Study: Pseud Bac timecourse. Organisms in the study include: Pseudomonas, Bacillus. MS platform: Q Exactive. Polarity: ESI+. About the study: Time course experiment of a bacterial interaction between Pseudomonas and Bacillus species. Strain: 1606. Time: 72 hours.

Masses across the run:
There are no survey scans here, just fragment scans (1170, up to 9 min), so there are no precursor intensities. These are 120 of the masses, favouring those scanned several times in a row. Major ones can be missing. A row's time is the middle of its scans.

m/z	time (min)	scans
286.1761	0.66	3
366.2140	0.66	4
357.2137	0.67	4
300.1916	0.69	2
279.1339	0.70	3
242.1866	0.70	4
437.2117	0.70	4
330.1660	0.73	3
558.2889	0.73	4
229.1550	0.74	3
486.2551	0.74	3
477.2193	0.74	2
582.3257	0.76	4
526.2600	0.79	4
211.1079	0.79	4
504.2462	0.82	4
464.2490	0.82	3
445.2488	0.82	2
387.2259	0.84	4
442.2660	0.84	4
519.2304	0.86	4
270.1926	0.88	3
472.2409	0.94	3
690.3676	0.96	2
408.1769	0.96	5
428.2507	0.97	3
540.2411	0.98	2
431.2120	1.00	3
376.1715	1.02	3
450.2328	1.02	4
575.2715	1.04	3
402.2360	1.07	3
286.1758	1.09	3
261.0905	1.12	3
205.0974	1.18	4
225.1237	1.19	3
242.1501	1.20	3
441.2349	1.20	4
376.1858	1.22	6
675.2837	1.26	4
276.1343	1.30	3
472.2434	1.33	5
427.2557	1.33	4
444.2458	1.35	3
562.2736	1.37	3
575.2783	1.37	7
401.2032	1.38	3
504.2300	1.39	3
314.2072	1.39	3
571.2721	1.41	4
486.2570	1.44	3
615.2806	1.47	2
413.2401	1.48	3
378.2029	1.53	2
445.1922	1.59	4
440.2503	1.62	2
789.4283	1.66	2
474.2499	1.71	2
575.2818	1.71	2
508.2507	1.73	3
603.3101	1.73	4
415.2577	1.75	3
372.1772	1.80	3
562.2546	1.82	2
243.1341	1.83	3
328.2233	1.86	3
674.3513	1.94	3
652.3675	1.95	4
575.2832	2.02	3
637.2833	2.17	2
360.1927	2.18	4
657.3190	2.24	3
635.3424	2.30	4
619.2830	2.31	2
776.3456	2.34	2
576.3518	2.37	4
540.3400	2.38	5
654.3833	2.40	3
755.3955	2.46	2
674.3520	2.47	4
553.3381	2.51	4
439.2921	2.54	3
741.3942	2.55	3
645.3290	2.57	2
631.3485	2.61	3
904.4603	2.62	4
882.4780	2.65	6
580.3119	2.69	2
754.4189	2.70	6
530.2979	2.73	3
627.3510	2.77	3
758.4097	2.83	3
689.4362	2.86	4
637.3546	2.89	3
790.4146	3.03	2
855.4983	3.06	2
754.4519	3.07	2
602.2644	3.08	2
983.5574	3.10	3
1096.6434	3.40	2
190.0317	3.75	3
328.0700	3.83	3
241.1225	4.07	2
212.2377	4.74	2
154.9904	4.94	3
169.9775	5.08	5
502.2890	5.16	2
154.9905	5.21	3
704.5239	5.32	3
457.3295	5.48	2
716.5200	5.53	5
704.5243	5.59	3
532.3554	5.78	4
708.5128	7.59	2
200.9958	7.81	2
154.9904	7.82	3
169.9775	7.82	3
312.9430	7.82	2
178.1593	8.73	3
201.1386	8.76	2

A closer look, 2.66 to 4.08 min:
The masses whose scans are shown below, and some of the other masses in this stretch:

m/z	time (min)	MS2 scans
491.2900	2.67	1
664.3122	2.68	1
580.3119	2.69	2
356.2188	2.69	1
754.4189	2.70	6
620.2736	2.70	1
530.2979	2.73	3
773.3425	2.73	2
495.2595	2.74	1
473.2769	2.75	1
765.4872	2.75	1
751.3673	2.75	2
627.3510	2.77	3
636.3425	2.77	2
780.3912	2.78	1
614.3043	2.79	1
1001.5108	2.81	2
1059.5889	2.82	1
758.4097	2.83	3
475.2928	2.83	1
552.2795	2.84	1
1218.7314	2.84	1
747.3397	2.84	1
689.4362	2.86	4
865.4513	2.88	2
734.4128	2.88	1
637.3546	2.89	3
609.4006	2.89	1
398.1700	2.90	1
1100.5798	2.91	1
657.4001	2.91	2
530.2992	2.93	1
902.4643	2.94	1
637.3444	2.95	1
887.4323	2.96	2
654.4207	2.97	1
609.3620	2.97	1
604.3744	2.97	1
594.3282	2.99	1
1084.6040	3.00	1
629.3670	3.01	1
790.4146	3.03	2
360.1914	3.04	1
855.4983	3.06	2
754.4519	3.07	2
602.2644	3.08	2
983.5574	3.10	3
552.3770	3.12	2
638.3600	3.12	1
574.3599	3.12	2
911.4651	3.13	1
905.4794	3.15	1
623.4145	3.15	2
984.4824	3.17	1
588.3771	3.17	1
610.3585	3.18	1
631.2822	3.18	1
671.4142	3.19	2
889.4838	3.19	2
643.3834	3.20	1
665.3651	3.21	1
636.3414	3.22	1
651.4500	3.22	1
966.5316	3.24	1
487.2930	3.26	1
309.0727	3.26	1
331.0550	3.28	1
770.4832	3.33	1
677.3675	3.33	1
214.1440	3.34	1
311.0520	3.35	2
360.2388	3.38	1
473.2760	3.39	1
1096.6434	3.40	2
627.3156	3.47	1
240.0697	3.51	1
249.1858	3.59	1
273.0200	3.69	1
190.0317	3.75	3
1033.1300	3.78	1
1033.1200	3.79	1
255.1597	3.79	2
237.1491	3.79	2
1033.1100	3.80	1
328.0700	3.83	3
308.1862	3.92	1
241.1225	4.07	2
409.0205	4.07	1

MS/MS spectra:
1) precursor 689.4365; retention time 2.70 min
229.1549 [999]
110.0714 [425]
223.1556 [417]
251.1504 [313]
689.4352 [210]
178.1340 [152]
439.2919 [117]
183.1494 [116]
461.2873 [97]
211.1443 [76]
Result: Tentatively CC(C)CC(NC(=O)C1CCCN1C(=O)C(CC(C)C)NC(=O)C1CCCN1C(=O)C(CC(C)C)NC(=O)C(N)Cc1cnc[nH]1)C(=O)O or a related isomer (C34H56N8O7, [M+H]+).
Annotated peaks:
- 689.4352: precursor
- 461.2873: C23H37N6O4+
- 251.1504: C12H19N4O2+
- 229.1549: C11H21N2O3+
- 223.1556: C11H19N4O+
- 211.1443: C11H19N2O2+
- 183.1494: C10H19N2O+
- 178.1340: C10H16N3+
- 110.0714: C5H8N3+
Chance of each structure for C34H56N8O7 [M+H]+:
- CC(C)CC(NC(=O)C1CCCN1C(=O)C(CC(C)C)NC(=O)C1CCCN1C(=O)C(CC(C)C)NC(=O)C(N)Cc1cnc[nH]1)C(=O)O, p=0.31
- CC(C)CC(N)C(=O)NC(Cc1cnc[nH]1)C(=O)NC(CC(C)C)C(=O)N1CCCC1C(=O)NC(CC(C)C)C(=O)N1CCCC1C(=O)O, p=0.04
- not listed, p=0.65

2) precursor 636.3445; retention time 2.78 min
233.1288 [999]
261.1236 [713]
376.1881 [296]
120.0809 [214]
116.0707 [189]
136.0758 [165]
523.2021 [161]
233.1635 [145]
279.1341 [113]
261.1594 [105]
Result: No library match. No formula scored well. Low-mass fragments fit 136.0758 C8H10NO+, 120.0809 C8H10N+, 116.0707 C5H10NO2+. Possible markers: 136.0758 (tyrosine immonium), 120.0809 (phenylalanine immonium).

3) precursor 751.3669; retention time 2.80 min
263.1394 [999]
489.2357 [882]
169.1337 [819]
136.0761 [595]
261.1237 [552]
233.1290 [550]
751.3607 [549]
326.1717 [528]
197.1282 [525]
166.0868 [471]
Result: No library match. No formula scored well. Low-mass fragments fit 169.1337 C9H17N2O+, 166.0868 C9H12NO2+, 136.0761 C8H10NO+. Possible markers: 136.0761 (tyrosine immonium).

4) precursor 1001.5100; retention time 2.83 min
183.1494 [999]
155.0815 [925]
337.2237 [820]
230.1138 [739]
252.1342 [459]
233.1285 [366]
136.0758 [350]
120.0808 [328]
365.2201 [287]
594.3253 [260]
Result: Tentatively CCC(C)C(NC(=O)C1CCCN1C(=O)CNC(=O)C1CCCN1C(=O)C(Cc1ccccc1)NC(=O)C1CCCN1C(=O)C(N)Cc1ccc(O)cc1)C(=O)N1CCCC1C(=O)NC(CC(N)=O)C(=O)O or a related isomer (C50H68N10O12, [M+H]+).
Annotated peaks:
- 252.1342: C12H18N3O3+
- 233.1285: C13H17N2O2+
- 230.1138: C9H16N3O4+
- 183.1494: C10H19N2O+
- 155.0815: C7H11N2O2+
- 136.0758: C8H10NO+
- 120.0808: C8H10N+
Chance of each structure for C50H68N10O12 [M+H]+:
- CCC(C)C(NC(=O)C1CCCN1C(=O)CNC(=O)C1CCCN1C(=O)C(Cc1ccccc1)NC(=O)C1CCCN1C(=O)C(N)Cc1ccc(O)cc1)C(=O)N1CCCC1C(=O)NC(CC(N)=O)C(=O)O, p=0.39
- not listed, p=0.61

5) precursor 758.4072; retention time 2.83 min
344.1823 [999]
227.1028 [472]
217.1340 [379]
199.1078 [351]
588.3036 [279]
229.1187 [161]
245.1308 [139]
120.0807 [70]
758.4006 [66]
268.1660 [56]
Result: C37H56N7O10+; most likely C37H55N7O10 as [M+H]+. No structure assigned. Class: Carboxylic acids and derivatives.
Annotated peaks:
- 758.4006: precursor
- 588.3036: C29H42N5O8+
- 268.1660: C13H22N3O3+
- 229.1187: C10H17N2O4+
- 227.1028: C10H15N2O4+
- 217.1340: C13H17N2O+
- 199.1078: C9H15N2O3+
- 120.0807: C8H10N+
Chance of each structure for C37H55N7O10 [M+H]+:
- CC(NC(=O)C(N)C(C)C)C(=O)N1CCCC1C(=O)NC(Cc1ccccc1)C(=O)N1CCCC1C(=O)NC(CCC(=O)O)C(=O)NC(C(=O)O)C(C)C (in silico), p=0.22
- not listed, p=0.78

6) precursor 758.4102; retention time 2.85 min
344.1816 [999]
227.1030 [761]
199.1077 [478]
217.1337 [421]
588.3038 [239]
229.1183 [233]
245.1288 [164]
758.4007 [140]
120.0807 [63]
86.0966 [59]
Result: C37H56N7O10+; most likely C37H55N7O10 as [M+H]+. No structure assigned.
Annotated peaks:
- 758.4007: precursor
- 588.3038: C29H42N5O8+
- 245.1288: C14H17N2O2+
- 229.1183: C10H17N2O4+
- 227.1030: C10H15N2O4+
- 217.1337: C13H17N2O+
- 199.1077: C9H15N2O3+
- 120.0807: C8H10N+
- 86.0966: C5H12N+
Chance of each structure for C37H55N7O10 [M+H]+:
- CC(NC(=O)C(N)C(C)C)C(=O)N1CCCC1C(=O)NC(Cc1ccccc1)C(=O)N1CCCC1C(=O)NC(CCC(=O)O)C(=O)NC(C(=O)O)C(C)C (in silico), p=0.15
- not listed, p=0.85

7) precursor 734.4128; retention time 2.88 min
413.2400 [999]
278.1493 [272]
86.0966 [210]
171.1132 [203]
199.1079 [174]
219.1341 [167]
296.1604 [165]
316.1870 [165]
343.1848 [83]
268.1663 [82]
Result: Best ion formula, uncertain: C35H56N7O10+.
Annotated peaks:
- 296.1604: C14H22N3O4+
- 278.1493: C14H20N3O3+
- 268.1663: C13H22N3O3+
- 219.1341: C9H19N2O4+
- 199.1079: C9H15N2O3+
- 171.1132: C8H15N2O2+
- 86.0966: C5H12N+

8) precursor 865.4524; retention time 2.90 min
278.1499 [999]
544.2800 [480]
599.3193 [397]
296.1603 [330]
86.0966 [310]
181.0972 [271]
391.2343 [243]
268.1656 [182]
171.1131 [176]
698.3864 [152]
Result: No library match. No formula scored well. Low-mass fragments fit 171.1131 C8H15N2O2+, 86.0966 C5H12N+. Possible markers: 86.0966 (leucine or isoleucine immonium).

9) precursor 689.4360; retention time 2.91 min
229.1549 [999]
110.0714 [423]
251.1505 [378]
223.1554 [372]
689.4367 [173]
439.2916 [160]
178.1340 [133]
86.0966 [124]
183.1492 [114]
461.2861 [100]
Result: Tentatively CC(C)CC(NC(=O)C1CCCN1C(=O)C(CC(C)C)NC(=O)C1CCCN1C(=O)C(CC(C)C)NC(=O)C(N)Cc1cnc[nH]1)C(=O)O or a related isomer (C34H56N8O7, [M+H]+).
Annotated peaks:
- 689.4367: precursor
- 461.2861: C23H37N6O4+
- 251.1505: C12H19N4O2+
- 229.1549: C11H21N2O3+
- 223.1554: C11H19N4O+
- 183.1492: C10H19N2O+
- 178.1340: C10H16N3+
- 110.0714: C5H8N3+
- 86.0966: C5H12N+
Chance of each structure for C34H56N8O7 [M+H]+:
- CC(C)CC(NC(=O)C1CCCN1C(=O)C(CC(C)C)NC(=O)C1CCCN1C(=O)C(CC(C)C)NC(=O)C(N)Cc1cnc[nH]1)C(=O)O, p=0.31
- CC(C)CC(N)C(=O)NC(Cc1cnc[nH]1)C(=O)NC(CC(C)C)C(=O)N1CCCC1C(=O)NC(CC(C)C)C(=O)N1CCCC1C(=O)O, p=0.04
- not listed, p=0.65

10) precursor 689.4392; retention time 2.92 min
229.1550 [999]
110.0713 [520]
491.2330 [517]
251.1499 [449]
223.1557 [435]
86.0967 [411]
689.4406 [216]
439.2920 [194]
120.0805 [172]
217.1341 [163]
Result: Tentatively CC(C)CC(NC(=O)C1CCCN1C(=O)C(CC(C)C)NC(=O)C1CCCN1C(=O)C(CC(C)C)NC(=O)C(N)Cc1cnc[nH]1)C(=O)O or a related isomer (C34H56N8O7, [M+H]+). A better scan would help confirm this.
Annotated peaks:
- 689.4406: precursor
- 229.1550: C11H21N2O3+
- 223.1557: C11H19N4O+
- 217.1341: C13H17N2O+
- 120.0805: C8H10N+
- 110.0713: C5H8N3+
- 86.0967: C5H12N+
Chance of each structure for C34H56N8O7 [M+H]+:
- CC(C)CC(NC(=O)C1CCCN1C(=O)C(CC(C)C)NC(=O)C1CCCN1C(=O)C(CC(C)C)NC(=O)C(N)Cc1cnc[nH]1)C(=O)O, p=0.25
- CC(C)CC(N)C(=O)NC(Cc1cnc[nH]1)C(=O)NC(CC(C)C)C(=O)N1CCCC1C(=O)NC(CC(C)C)C(=O)N1CCCC1C(=O)O, p=0.03
- not listed, p=0.72

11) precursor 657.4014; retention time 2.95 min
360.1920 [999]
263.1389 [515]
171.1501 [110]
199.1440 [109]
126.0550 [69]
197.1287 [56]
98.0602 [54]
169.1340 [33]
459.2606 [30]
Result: [M+H]+ of C34H52N6O7; probably CC(C)C(N)C(=O)NC(C(=O)NC(C(=O)N1CCCC1C(=O)N1CCCC1C(=O)NC(Cc1ccccc1)C(=O)O)C(C)C)C(C)C or a near isomer. Class: Polypeptides.
Annotated peaks:
- 360.1920: C19H26N3O4+
- 263.1389: C14H19N2O3+
- 199.1440: C10H19N2O2+
- 197.1287: C10H17N2O2+
- 171.1501: C9H19N2O+
- 126.0550: C6H8NO2+
- 98.0602: C5H8NO+

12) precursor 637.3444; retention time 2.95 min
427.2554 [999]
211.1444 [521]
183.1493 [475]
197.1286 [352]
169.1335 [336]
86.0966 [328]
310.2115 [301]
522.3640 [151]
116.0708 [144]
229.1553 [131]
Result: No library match. Ranked ion formulas (unconfirmed): C31H49N4O10+ 0.08. Low-mass fragments fit 116.0708 C5H10NO2+, 86.0966 C5H12N+. Possible markers: 86.0966 (leucine or isoleucine immonium).

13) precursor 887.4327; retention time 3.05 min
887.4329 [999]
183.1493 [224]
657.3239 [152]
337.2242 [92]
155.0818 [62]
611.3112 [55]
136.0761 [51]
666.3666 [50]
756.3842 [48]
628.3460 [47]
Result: Best ion formula, uncertain: C42H63N8O11S+. Another ion of the same compound would help confirm this.
Annotated peaks:
- 887.4329: precursor
- 337.2242: C17H29N4O3+
- 183.1493: C10H19N2O+
- 155.0818: C7H11N2O2+
- 136.0761: C8H10NO+

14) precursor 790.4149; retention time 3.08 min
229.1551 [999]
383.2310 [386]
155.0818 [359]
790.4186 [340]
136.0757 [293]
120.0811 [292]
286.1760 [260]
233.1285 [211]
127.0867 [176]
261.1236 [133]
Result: [M+H]+ of C41H55N7O9; probably CCC(C)C(NC(=O)C1CCCN1C(=O)CNC(=O)C1CCCN1C(=O)C(Cc1ccccc1)NC(=O)C1CCCN1C(=O)C(N)Cc1ccc(O)cc1)C(=O)O or a near isomer.
Annotated peaks:
- 790.4186: precursor
- 286.1760: C13H24N3O4+
- 261.1236: C14H17N2O3+
- 233.1285: C13H17N2O2+
- 229.1551: C11H21N2O3+
- 155.0818: C7H11N2O2+
- 136.0757: C8H10NO+
- 127.0867: C6H11N2O+
- 120.0811: C8H10N+

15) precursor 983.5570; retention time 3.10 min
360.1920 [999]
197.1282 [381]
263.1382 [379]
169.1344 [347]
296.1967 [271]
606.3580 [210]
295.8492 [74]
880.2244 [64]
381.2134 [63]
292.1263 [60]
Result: C48H75N10O12+; most likely C48H74N10O12 as [M+H]+. No structure assigned. A better scan would help confirm this.
Annotated peaks:
- 296.1967: C15H26N3O3+
- 197.1282: C10H17N2O2+
- 169.1344: C9H17N2O+

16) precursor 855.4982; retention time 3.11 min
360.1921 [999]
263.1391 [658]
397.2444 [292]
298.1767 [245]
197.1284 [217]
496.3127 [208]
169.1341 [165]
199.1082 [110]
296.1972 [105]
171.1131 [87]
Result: Tentatively CC(C)C(NC(=O)C(NC(=O)C1CCCN1C(=O)C(N)C(C)O)C(C)C)C(=O)NC(C(=O)N1CCCC1C(=O)N1CCCC1C(=O)NC(Cc1ccccc1)C(=O)O)C(C)C or a related isomer (C43H66N8O10, [M+H]+). Class: Polypeptides.
Annotated peaks:
- 296.1972: C15H26N3O3+
- 263.1391: C14H19N2O3+
- 199.1082: C9H15N2O3+
- 197.1284: C10H17N2O2+
- 171.1131: C8H15N2O2+
- 169.1341: C9H17N2O+

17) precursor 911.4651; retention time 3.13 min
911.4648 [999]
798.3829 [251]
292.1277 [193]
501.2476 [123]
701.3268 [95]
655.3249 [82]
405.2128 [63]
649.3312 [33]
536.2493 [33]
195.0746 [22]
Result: Tentatively CCC(C)C(NC(=O)C1CCCN1C(=O)CNC(=O)C1CCCN1C(=O)C(Cc1ccccc1)NC(=O)C1CCCN1C(=O)C(Cc1ccc(O)cc1)NC(=O)C(N)C(C)C)C(=O)O or a related isomer (C46H64N8O10, [M+Na]+). Class: Carboxylic acids and derivatives.

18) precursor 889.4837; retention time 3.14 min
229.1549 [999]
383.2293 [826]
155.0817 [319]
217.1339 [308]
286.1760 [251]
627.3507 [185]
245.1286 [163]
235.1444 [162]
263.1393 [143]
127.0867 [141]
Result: Elutes with scan 17, and the two masses fit one molecule, C46H64N8O10, as [M+Na]+ there and [M+H]+ here. Tentatively CCC(C)C(NC(=O)C1CCCN1C(=O)CNC(=O)C1CCCN1C(=O)C(Cc1ccccc1)NC(=O)C1CCCN1C(=O)C(Cc1ccc(O)cc1)NC(=O)C(N)C(C)C)C(=O)O or a related isomer (C46H64N8O10, [M+H]+). Class: Carboxylic acids and derivatives.
Annotated peaks:
- 286.1760: C13H24N3O4+
- 263.1393: C14H19N2O3+
- 245.1286: C14H17N2O2+
- 235.1444: C13H19N2O2+
- 229.1549: C11H21N2O3+
- 217.1339: C13H17N2O+
- 155.0817: C7H11N2O2+
- 127.0867: C6H11N2O+
Chance of each structure for C46H64N8O10 [M+H]+:
- CCC(C)C(NC(=O)C1CCCN1C(=O)CNC(=O)C1CCCN1C(=O)C(Cc1ccccc1)NC(=O)C1CCCN1C(=O)C(Cc1ccc(O)cc1)NC(=O)C(N)C(C)C)C(=O)O, p=0.37
- CCC(C)C(NC(=O)C1CCCN1C(=O)CNC(=O)C1CCCN1C(=O)C(Cc1ccccc1)NC(=O)C1CCCN1C(=O)C(NC(=O)C(N)Cc1ccc(O)cc1)C(C)C)C(=O)O (in silico), p=0.03
- not listed, p=0.60

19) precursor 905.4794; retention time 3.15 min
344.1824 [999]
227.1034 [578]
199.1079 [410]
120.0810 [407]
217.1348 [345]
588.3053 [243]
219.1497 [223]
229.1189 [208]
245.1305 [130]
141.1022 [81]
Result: Tentatively CC(NC(=O)C(NC(=O)C(N)Cc1ccccc1)C(C)C)C(=O)N1CCCC1C(=O)NC(Cc1ccccc1)C(=O)N1CCCC1C(=O)NC(CCC(=O)O)C(=O)NC(C(=O)O)C(C)C or a related isomer (C46H64N8O11, [M+H]+). Class: Carboxylic acids and derivatives.
Annotated peaks:
- 219.1497: C13H19N2O+
- 199.1079: C9H15N2O3+
- 141.1022: C7H13N2O+
- 120.0810: C8H10N+

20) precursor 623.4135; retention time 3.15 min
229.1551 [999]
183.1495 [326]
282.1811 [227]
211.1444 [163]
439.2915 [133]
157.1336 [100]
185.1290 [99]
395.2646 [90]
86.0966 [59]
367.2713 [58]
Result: Best ion formula, uncertain: C31H55N6O7+. A better scan would help confirm this.
Annotated peaks:
- 439.2915: C22H39N4O5+
- 395.2646: C20H35N4O4+
- 367.2713: C19H35N4O3+
- 282.1811: C14H24N3O3+
- 229.1551: C11H21N2O3+
- 211.1444: C11H19N2O2+
- 185.1290: C9H17N2O2+
- 183.1495: C10H19N2O+
- 157.1336: C8H17N2O+
- 86.0966: C5H12N+

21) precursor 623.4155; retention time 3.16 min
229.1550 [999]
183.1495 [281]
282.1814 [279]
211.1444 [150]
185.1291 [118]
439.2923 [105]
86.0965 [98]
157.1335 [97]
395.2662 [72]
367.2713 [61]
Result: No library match. No formula scored well. Low-mass fragments fit 157.1335 C8H17N2O+, 86.0965 C5H12N+.

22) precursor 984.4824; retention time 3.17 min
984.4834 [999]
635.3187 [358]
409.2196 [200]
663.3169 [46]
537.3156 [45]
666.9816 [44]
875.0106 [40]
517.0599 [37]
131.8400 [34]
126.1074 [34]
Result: Best ion formula, uncertain: C48H67N9NaO12+. A better scan would help confirm this.

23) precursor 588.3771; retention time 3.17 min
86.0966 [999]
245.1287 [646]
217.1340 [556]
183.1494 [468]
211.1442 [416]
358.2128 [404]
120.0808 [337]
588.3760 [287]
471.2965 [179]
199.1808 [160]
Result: Tentatively CCC(C)C(NC(=O)C1CCCN1C(=O)C(N)Cc1ccccc1)C(=O)NC(CC(C)C)C(=O)NC(C(=O)O)C(C)C or a related isomer (C31H49N5O6, [M+H]+). Class: Polypeptides.
Annotated peaks:
- 588.3760: precursor
- 471.2965: C26H39N4O4+
- 358.2128: C20H28N3O3+
- 245.1287: C14H17N2O2+
- 217.1340: C13H17N2O+
- 211.1442: C11H19N2O2+
- 199.1808: C11H23N2O+
- 183.1494: C10H19N2O+
- 120.0808: C8H10N+
- 86.0966: C5H12N+

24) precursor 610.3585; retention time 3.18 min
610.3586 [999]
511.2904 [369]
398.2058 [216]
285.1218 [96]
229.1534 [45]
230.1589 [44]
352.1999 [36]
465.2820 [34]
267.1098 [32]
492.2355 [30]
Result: Comes out with scan 23, and the two masses fit one molecule, C31H49N5O6, as [M+H]+ there and [M+Na]+ here. From this scan alone: Tentatively CCC(C)C(NC(=O)C(NC(=O)C1CCCN1C(=O)C(N)Cc1ccccc1)C(C)CC)C(=O)NC(C(=O)O)C(C)C or a related isomer (C31H49N5O6, [M+Na]+). Class: Polypeptides.
Annotated peaks:
- 610.3586: precursor
- 492.2355: C27H35NNaO6+
- 285.1218: C14H18N2NaO3+
- 230.1589: C7H21N5NaO2+

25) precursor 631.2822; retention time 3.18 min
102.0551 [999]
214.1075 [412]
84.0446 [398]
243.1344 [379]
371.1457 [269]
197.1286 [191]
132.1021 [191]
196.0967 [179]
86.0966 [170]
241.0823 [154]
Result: C27H43N4O13+; most likely C27H42N4O13 as [M+H]+. No structure assigned. Class: Carboxylic acids and derivatives.
Annotated peaks:
- 371.1457: C16H23N2O8+
- 243.1344: C11H19N2O4+
- 241.0823: C10H13N2O5+
- 214.1075: C10H16NO4+
- 197.1286: C10H17N2O2+
- 196.0967: C10H14NO3+
- 132.1021: C6H14NO2+
- 102.0551: C4H8NO2+
- 86.0966: C5H12N+
- 84.0446: C4H6NO+
Chance of each structure for C27H42N4O13 [M+H]+:
- CC(C)CC(NC(=O)C(CCC(=O)O)NC(=O)C(CCC(=O)O)NC(=O)C(CC(C)C)NC(=O)C(=O)CCC(=O)O)C(=O)O (in silico), p=0.10
- CCC(C)C(NC(=O)C(CCC(=O)O)NC(=O)C(CCC(=O)O)NC(=O)C(CC(C)C)NC(=O)C(=O)CCC(=O)O)C(=O)O (in silico), p=0.03
- not listed, p=0.87

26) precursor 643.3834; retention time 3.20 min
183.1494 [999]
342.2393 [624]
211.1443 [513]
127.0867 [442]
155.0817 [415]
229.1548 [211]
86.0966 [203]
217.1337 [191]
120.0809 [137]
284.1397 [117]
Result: C33H51N6O7+; most likely C33H50N6O7 as [M+H]+. No structure assigned. Class: Polypeptides.
Annotated peaks:
- 342.2393: C17H32N3O4+
- 284.1397: C16H18N3O2+
- 229.1548: C11H21N2O3+
- 217.1337: C13H17N2O+
- 211.1443: C11H19N2O2+
- 183.1494: C10H19N2O+
- 155.0817: C7H11N2O2+
- 127.0867: C6H11N2O+
- 120.0809: C8H10N+
- 86.0966: C5H12N+
Chance of each structure for C33H50N6O7 [M+H]+:
- CCC(C)C(NC(=O)C(NC(=O)C1CCCN1C(=O)C(Cc1ccccc1)NC(=O)C1CCCN1C(=O)CN)C(C)CC)C(=O)O, p=0.20
- CCC(C)C(NC(=O)C1CCCN1C(=O)C(Cc1ccccc1)NC(=O)C1CCCN1C(=O)CN)C(=O)NC(CC(C)C)C(=O)O, p=0.08
- not listed, p=0.72

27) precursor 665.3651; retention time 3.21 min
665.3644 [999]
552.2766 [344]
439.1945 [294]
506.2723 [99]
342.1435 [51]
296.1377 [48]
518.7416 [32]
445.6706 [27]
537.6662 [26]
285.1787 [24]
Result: Appears at about the same time as scan 26, and the two masses fit one molecule, C33H50N6O7, as [M+H]+ there and [M+Na]+ here. That would make the ion C33H50N6NaO7+.
Annotated peaks:
- 665.3644: precursor
- 506.2723: C26H37N5NaO4+
- 296.1377: C15H19N3NaO2+

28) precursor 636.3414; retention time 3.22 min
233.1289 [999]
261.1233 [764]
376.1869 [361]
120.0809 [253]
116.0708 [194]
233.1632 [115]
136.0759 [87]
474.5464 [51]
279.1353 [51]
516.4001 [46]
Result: C34H46N5O7+; most likely C34H45N5O7 as [M+H]+. No structure assigned. A better scan would help confirm this.
Annotated peaks:
- 376.1869: C19H26N3O5+
- 279.1353: C14H19N2O4+
- 261.1233: C14H17N2O3+
- 233.1289: C13H17N2O2+
- 136.0759: C8H10NO+
- 120.0809: C8H10N+
- 116.0708: C5H10NO2+

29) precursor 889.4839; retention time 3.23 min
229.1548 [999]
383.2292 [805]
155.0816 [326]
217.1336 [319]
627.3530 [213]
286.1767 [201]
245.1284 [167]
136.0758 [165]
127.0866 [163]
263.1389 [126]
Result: Comes out with scan 17, and the two masses fit one molecule, C46H64N8O10, as [M+Na]+ there and [M+H]+ here. Tentatively CCC(C)C(NC(=O)C1CCCN1C(=O)CNC(=O)C1CCCN1C(=O)C(Cc1ccccc1)NC(=O)C1CCCN1C(=O)C(Cc1ccc(O)cc1)NC(=O)C(N)C(C)C)C(=O)O or a related isomer (C46H64N8O10, [M+H]+). Class: Carboxylic acids and derivatives.
Annotated peaks:
- 263.1389: C14H19N2O3+
- 245.1284: C14H17N2O2+
- 229.1548: C11H21N2O3+
- 217.1336: C13H17N2O+
- 155.0816: C7H11N2O2+
- 136.0758: C8H10NO+
- 127.0866: C6H11N2O+
Chance of each structure for C46H64N8O10 [M+H]+:
- CCC(C)C(NC(=O)C1CCCN1C(=O)CNC(=O)C1CCCN1C(=O)C(Cc1ccccc1)NC(=O)C1CCCN1C(=O)C(Cc1ccc(O)cc1)NC(=O)C(N)C(C)C)C(=O)O, p=0.37
- CCC(C)C(NC(=O)C1CCCN1C(=O)CNC(=O)C1CCCN1C(=O)C(Cc1ccccc1)NC(=O)C1CCCN1C(=O)C(NC(=O)C(N)Cc1ccc(O)cc1)C(C)C)C(=O)O (in silico), p=0.03
- not listed, p=0.60

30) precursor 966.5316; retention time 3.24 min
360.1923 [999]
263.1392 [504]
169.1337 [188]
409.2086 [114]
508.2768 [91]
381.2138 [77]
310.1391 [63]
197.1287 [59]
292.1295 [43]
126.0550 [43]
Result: C48H72N9O12+; most likely C48H71N9O12 as [M+H]+. No structure assigned.
Annotated peaks:
- 310.1391: C14H20N3O5+
- 263.1392: C14H19N2O3+
- 197.1287: C10H17N2O2+
- 169.1337: C9H17N2O+
- 126.0550: C6H8NO2+

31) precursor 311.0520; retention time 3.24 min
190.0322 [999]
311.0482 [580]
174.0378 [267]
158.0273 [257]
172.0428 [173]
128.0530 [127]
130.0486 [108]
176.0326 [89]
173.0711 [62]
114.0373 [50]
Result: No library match. Ranked ion formulas (unconfirmed): C13H15N2O3S2+ 0.76. If right, neutral C13H14N2O3S2, [M+H]+. Under C13H15N2O3S2+: assigned ions: 190.0322 C10H8NOS+, 174.0378 C10H8NS+, 173.0711 C10H9N2O+, 172.0428 C7H10NO2S+, 158.0273 C6H8NO2S+, 128.0530 C6H10NS+, 114.0373 C5H8NS+.

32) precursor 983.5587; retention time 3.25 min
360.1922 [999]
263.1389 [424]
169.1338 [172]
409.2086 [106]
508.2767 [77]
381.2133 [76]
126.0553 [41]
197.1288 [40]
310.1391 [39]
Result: Best ion formula, uncertain: C48H75N10O12+. A better scan would help confirm this.
Annotated peaks:
- 263.1389: C14H19N2O3+
- 169.1338: C9H17N2O+
- 126.0553: C6H8NO2+

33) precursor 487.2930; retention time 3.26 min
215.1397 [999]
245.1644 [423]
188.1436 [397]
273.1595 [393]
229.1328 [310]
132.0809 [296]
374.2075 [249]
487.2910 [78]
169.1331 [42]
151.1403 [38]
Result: C26H39N4O5+; most likely C26H38N4O5 as [M+H]+. No structure assigned.
Annotated peaks:
- 487.2910: precursor
- 374.2075: C20H28N3O4+
- 273.1595: C16H21N2O2+
- 245.1644: C15H21N2O+
- 229.1328: C14H17N2O+
- 215.1397: C10H19N2O3+
- 188.1436: C13H18N+
- 169.1331: C9H17N2O+
- 132.0809: C9H10N+

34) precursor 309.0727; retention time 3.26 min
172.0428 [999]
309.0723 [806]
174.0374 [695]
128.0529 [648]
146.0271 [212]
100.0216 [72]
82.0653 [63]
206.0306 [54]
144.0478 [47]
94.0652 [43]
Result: Tentatively CN1C(C(=O)O)CSC1C1CSC(c2ccccc2)=N1 (C14H16N2O2S2, [M+H]+). Class: Carboxylic acids and derivatives.
Annotated peaks:
- 309.0723: precursor
- 206.0306: C7H12NO2S2+
- 174.0374: C10H8NS+
- 172.0428: C7H10NO2S+
- 146.0271: C5H8NO2S+
- 144.0478: C6H10NOS+
- 128.0529: C6H10NS+
- 100.0216: C4H6NS+
- 94.0652: C6H8N+
- 82.0653: C5H8N+
Chance of each structure for C14H16N2O2S2 [M+H]+:
- CN1C(C(=O)O)CSC1C1CSC(c2ccccc2)=N1, p=0.60
- not listed, p=0.40

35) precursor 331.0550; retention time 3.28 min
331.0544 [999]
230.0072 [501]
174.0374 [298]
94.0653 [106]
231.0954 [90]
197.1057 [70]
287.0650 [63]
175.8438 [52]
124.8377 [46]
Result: Appears at about the same time as scan 34, and together they fit one molecule, C14H16N2O2S2, as [M+H]+ there and [M+Na]+ here. Tentatively CN1C(C(=O)O)CSC1C1CSC(c2ccccc2)=N1 (C14H16N2O2S2, [M+Na]+). Class: Carboxylic acids and derivatives. Another ion of the same compound would help confirm this.
Annotated peaks:
- 331.0544: precursor
- 287.0650: C13H16N2NaS2+
- 231.0954: C13H15N2S+
- 230.0072: C10H9NNaS2+
- 197.1057: C11H14N2Na+
- 94.0653: C6H8N+

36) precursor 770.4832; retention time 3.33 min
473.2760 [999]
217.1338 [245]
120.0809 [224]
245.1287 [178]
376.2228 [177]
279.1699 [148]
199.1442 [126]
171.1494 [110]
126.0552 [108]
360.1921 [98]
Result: C40H64N7O8+; most likely C40H63N7O8 as [M+H]+. No structure assigned.
Annotated peaks:
- 473.2760: C25H37N4O5+
- 376.2228: C20H30N3O4+
- 279.1699: C15H23N2O3+
- 245.1287: C14H17N2O2+
- 217.1338: C13H17N2O+
- 199.1442: C10H19N2O2+
- 171.1494: C9H19N2O+
- 126.0552: C6H8NO2+
- 120.0809: C8H10N+
Chance of each structure for C40H63N7O8 [M+H]+:
- CC(C)CC(NC(=O)C(Cc1ccccc1)NC(=O)C1CCCN1C(=O)C1CCCN1C(=O)C(NC(=O)C(NC(=O)C(N)C(C)C)C(C)C)C(C)C)C(=O)O (in silico), p=0.14
- not listed, p=0.86

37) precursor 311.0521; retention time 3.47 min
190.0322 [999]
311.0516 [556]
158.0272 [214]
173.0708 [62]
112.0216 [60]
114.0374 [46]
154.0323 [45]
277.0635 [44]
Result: [M+H]+ of C13H14N2O3S2, probably O=C(O)C1CSC(C2CSC(c3ccccc3O)=N2)N1. Class: Carboxylic acids and derivatives.
Annotated peaks:
- 311.0516: precursor
- 277.0635: C13H13N2O3S+
- 190.0322: C10H8NOS+
- 173.0708: C10H9N2O+
- 158.0272: C6H8NO2S+
- 154.0323: C7H8NOS+
- 114.0374: C5H8NS+
- 112.0216: C5H6NS+
Chance of each structure for C13H14N2O3S2 [M+H]+:
- O=C(O)C1CSC(C2CSC(c3ccccc3O)=N2)N1, p=0.76
- not listed, p=0.24

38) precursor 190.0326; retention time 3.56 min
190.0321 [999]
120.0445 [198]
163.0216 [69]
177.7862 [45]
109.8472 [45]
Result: Best ion formula, uncertain: C10H8NOS+.
Annotated peaks:
- 190.0321: precursor
- 163.0216: C9H7OS+
- 120.0445: C7H6NO+

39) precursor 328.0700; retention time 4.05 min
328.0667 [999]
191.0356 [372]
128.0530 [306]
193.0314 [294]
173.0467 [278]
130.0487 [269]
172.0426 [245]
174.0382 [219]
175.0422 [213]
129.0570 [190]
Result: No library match. No formula scored well.

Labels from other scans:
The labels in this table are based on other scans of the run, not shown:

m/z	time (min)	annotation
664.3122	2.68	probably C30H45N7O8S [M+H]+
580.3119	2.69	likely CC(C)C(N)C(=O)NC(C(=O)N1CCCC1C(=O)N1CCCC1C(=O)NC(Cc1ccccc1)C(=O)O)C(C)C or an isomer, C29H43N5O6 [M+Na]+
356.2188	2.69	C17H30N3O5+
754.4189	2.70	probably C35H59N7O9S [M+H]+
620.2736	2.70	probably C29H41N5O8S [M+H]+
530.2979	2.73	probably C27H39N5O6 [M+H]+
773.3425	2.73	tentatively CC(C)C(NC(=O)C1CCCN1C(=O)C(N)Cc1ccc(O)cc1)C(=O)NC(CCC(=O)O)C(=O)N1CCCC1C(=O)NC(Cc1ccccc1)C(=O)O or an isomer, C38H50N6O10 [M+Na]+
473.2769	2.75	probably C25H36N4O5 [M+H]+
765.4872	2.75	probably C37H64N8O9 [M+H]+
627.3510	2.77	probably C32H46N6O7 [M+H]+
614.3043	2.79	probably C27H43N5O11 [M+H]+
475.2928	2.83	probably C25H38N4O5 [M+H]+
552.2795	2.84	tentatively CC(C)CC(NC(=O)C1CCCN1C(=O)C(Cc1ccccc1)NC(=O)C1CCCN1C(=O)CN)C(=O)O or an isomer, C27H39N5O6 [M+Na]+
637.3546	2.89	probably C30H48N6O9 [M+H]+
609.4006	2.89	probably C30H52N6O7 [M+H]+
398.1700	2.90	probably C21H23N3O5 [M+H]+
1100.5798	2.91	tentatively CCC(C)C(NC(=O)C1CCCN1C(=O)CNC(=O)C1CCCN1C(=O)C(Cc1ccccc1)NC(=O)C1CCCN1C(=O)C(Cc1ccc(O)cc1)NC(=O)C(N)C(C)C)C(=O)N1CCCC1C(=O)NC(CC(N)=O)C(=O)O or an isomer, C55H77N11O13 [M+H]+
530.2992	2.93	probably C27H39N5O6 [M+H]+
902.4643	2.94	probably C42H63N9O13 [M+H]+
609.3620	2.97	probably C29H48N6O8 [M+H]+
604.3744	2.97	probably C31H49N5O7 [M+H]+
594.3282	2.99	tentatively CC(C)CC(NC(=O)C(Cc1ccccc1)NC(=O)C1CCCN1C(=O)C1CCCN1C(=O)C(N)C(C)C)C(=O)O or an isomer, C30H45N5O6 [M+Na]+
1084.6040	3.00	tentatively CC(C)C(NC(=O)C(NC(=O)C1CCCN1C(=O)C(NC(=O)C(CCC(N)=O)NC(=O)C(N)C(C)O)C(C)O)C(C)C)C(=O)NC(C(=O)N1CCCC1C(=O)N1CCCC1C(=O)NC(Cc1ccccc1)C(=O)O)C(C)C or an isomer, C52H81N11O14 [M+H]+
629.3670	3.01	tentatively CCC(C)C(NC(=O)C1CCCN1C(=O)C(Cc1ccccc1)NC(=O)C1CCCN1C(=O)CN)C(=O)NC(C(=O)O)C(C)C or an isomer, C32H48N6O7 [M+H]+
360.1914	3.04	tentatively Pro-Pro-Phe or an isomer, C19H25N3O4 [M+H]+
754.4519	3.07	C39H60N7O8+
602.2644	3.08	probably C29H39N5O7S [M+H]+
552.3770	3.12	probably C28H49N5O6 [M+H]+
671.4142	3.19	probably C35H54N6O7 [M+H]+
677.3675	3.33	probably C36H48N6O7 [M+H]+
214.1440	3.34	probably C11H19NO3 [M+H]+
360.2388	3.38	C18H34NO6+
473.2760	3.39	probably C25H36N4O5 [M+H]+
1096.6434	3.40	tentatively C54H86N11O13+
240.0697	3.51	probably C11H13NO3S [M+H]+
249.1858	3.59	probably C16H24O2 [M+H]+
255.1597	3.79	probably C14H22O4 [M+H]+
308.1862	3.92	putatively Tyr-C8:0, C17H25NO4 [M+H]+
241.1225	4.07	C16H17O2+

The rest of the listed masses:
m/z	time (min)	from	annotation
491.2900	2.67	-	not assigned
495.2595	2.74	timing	probably [M+Na]+ of the molecule that gives 473.2769 (C25H36N4O5)
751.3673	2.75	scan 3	not assigned
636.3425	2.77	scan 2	not assigned
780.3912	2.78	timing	probably [M+Na]+ of the molecule that gives 758.4097 (C37H55N7O10)
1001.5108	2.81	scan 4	tentatively CCC(C)C(NC(=O)C1CCCN1C(=O)CNC(=O)C1CCCN1C(=O)C(Cc1ccccc1)NC(=O)C1CCCN1C(=O)C(N)Cc1ccc(O)cc1)C(=O)N1CCCC1C(=O)NC(CC(N)=O)C(=O)O or an isomer, C50H68N10O12 [M+H]+
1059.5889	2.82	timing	probably [2M+H]+ of the molecule that gives 552.2795 (C27H39N5O6)
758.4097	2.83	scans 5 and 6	probably C37H55N7O10 [M+H]+
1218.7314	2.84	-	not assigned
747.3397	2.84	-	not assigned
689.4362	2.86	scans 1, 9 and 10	tentatively CC(C)CC(NC(=O)C1CCCN1C(=O)C(CC(C)C)NC(=O)C1CCCN1C(=O)C(CC(C)C)NC(=O)C(N)Cc1cnc[nH]1)C(=O)O or an isomer, C34H56N8O7 [M+H]+
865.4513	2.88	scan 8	not assigned
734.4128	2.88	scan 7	tentatively C35H56N7O10+
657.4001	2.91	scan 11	likely CC(C)C(N)C(=O)NC(C(=O)NC(C(=O)N1CCCC1C(=O)N1CCCC1C(=O)NC(Cc1ccccc1)C(=O)O)C(C)C)C(C)C or an isomer, C34H52N6O7 [M+H]+
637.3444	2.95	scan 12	not assigned
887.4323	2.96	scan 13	tentatively C42H63N8O11S+
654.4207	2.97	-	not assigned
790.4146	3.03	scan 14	likely CCC(C)C(NC(=O)C1CCCN1C(=O)CNC(=O)C1CCCN1C(=O)C(Cc1ccccc1)NC(=O)C1CCCN1C(=O)C(N)Cc1ccc(O)cc1)C(=O)O or an isomer, C41H55N7O9 [M+H]+
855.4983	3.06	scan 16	tentatively CC(C)C(NC(=O)C(NC(=O)C1CCCN1C(=O)C(N)C(C)O)C(C)C)C(=O)NC(C(=O)N1CCCC1C(=O)N1CCCC1C(=O)NC(Cc1ccccc1)C(=O)O)C(C)C or an isomer, C43H66N8O10 [M+H]+
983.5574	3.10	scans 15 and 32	probably C48H74N10O12 [M+H]+
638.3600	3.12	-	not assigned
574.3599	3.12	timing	probably [M+Na]+ of the molecule that gives 552.3770 (C28H49N5O6)
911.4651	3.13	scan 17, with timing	probably [M+Na]+ of the molecule that gives 889.4838 (C46H64N8O10)
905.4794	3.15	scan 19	tentatively CC(NC(=O)C(NC(=O)C(N)Cc1ccccc1)C(C)C)C(=O)N1CCCC1C(=O)NC(Cc1ccccc1)C(=O)N1CCCC1C(=O)NC(CCC(=O)O)C(=O)NC(C(=O)O)C(C)C or an isomer, C46H64N8O11 [M+H]+
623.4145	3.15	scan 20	tentatively C31H55N6O7+
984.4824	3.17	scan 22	tentatively C48H67N9NaO12+
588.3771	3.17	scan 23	tentatively CCC(C)C(NC(=O)C1CCCN1C(=O)C(N)Cc1ccccc1)C(=O)NC(CC(C)C)C(=O)NC(C(=O)O)C(C)C or an isomer, C31H49N5O6 [M+H]+
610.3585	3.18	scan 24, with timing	tentatively CCC(C)C(NC(=O)C(NC(=O)C1CCCN1C(=O)C(N)Cc1ccccc1)C(C)CC)C(=O)NC(C(=O)O)C(C)C or an isomer, C31H49N5O6 [M+Na]+, though it may just be [M+Na]+ of the molecule that gives 588.3771 (C31H49N5O6)
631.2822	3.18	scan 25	probably C27H42N4O13 [M+H]+
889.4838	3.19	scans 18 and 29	tentatively CCC(C)C(NC(=O)C1CCCN1C(=O)CNC(=O)C1CCCN1C(=O)C(Cc1ccccc1)NC(=O)C1CCCN1C(=O)C(Cc1ccc(O)cc1)NC(=O)C(N)C(C)C)C(=O)O or an isomer, C46H64N8O10 [M+H]+
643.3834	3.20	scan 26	probably C33H50N6O7 [M+H]+
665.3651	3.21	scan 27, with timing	probably [M+Na]+ of the molecule that gives 643.3834 (C33H50N6O7)
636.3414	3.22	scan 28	probably C34H45N5O7 [M+H]+
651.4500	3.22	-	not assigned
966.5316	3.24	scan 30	probably C48H71N9O12 [M+H]+
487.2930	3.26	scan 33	probably C26H38N4O5 [M+H]+
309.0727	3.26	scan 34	tentatively CN1C(C(=O)O)CSC1C1CSC(c2ccccc2)=N1, C14H16N2O2S2 [M+H]+
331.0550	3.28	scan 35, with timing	probably [M+Na]+ of the molecule that gives 309.0727 (tentatively CN1C(C(=O)O)CSC1C1CSC(c2ccccc2)=N1)
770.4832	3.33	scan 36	probably C40H63N7O8 [M+H]+
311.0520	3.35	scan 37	likely O=C(O)C1CSC(C2CSC(c3ccccc3O)=N2)N1, C13H14N2O3S2 [M+H]+
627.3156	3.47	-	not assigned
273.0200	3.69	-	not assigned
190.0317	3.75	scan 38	tentatively C10H8NOS+
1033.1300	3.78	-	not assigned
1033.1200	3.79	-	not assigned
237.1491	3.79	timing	probably [M+H-H2O]+ of the molecule that gives 255.1597 (C14H22O4)
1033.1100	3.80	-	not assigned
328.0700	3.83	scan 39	not assigned
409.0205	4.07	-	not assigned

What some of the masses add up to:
- At 2.75 min, 2 masses probably come from one molecule, C25H36N4O5: 473.2769 [M+H]+ and 495.2595 [M+Na]+.
- At 2.83 min, 2 masses probably come from one molecule, C37H55N7O10: 758.4097 [M+H]+ and 780.3912 [M+Na]+.
- At 2.84 min, 2 masses probably come from one molecule, tentatively CC(C)CC(NC(=O)C1CCCN1C(=O)C(Cc1ccccc1)NC(=O)C1CCCN1C(=O)CN)C(=O)O or an isomer (C27H39N5O6): 552.2795 [M+Na]+ and 1059.5889 [2M+H]+.
- At 3.12 min, 2 masses probably come from one molecule, C28H49N5O6: 552.3770 [M+H]+ and 574.3599 [M+Na]+.
- At 3.19 min, 2 masses probably come from one molecule, tentatively CCC(C)C(NC(=O)C1CCCN1C(=O)CNC(=O)C1CCCN1C(=O)C(Cc1ccccc1)NC(=O)C1CCCN1C(=O)C(Cc1ccc(O)cc1)NC(=O)C(N)C(C)C)C(=O)O or an isomer (C46H64N8O10): 889.4838 [M+H]+ and 911.4651 [M+Na]+.
- At 3.20 min, 2 masses probably come from one molecule, C33H50N6O7: 643.3834 [M+H]+ and 665.3651 [M+Na]+.
- At 3.26 min, 2 masses probably come from one molecule, tentatively CN1C(C(=O)O)CSC1C1CSC(c2ccccc2)=N1 (C14H16N2O2S2): 309.0727 [M+H]+ and 331.0550 [M+Na]+.
- At 3.79 min, 2 masses probably come from one molecule, C14H22O4: 255.1597 [M+H]+ and 237.1491 [M+H-H2O]+.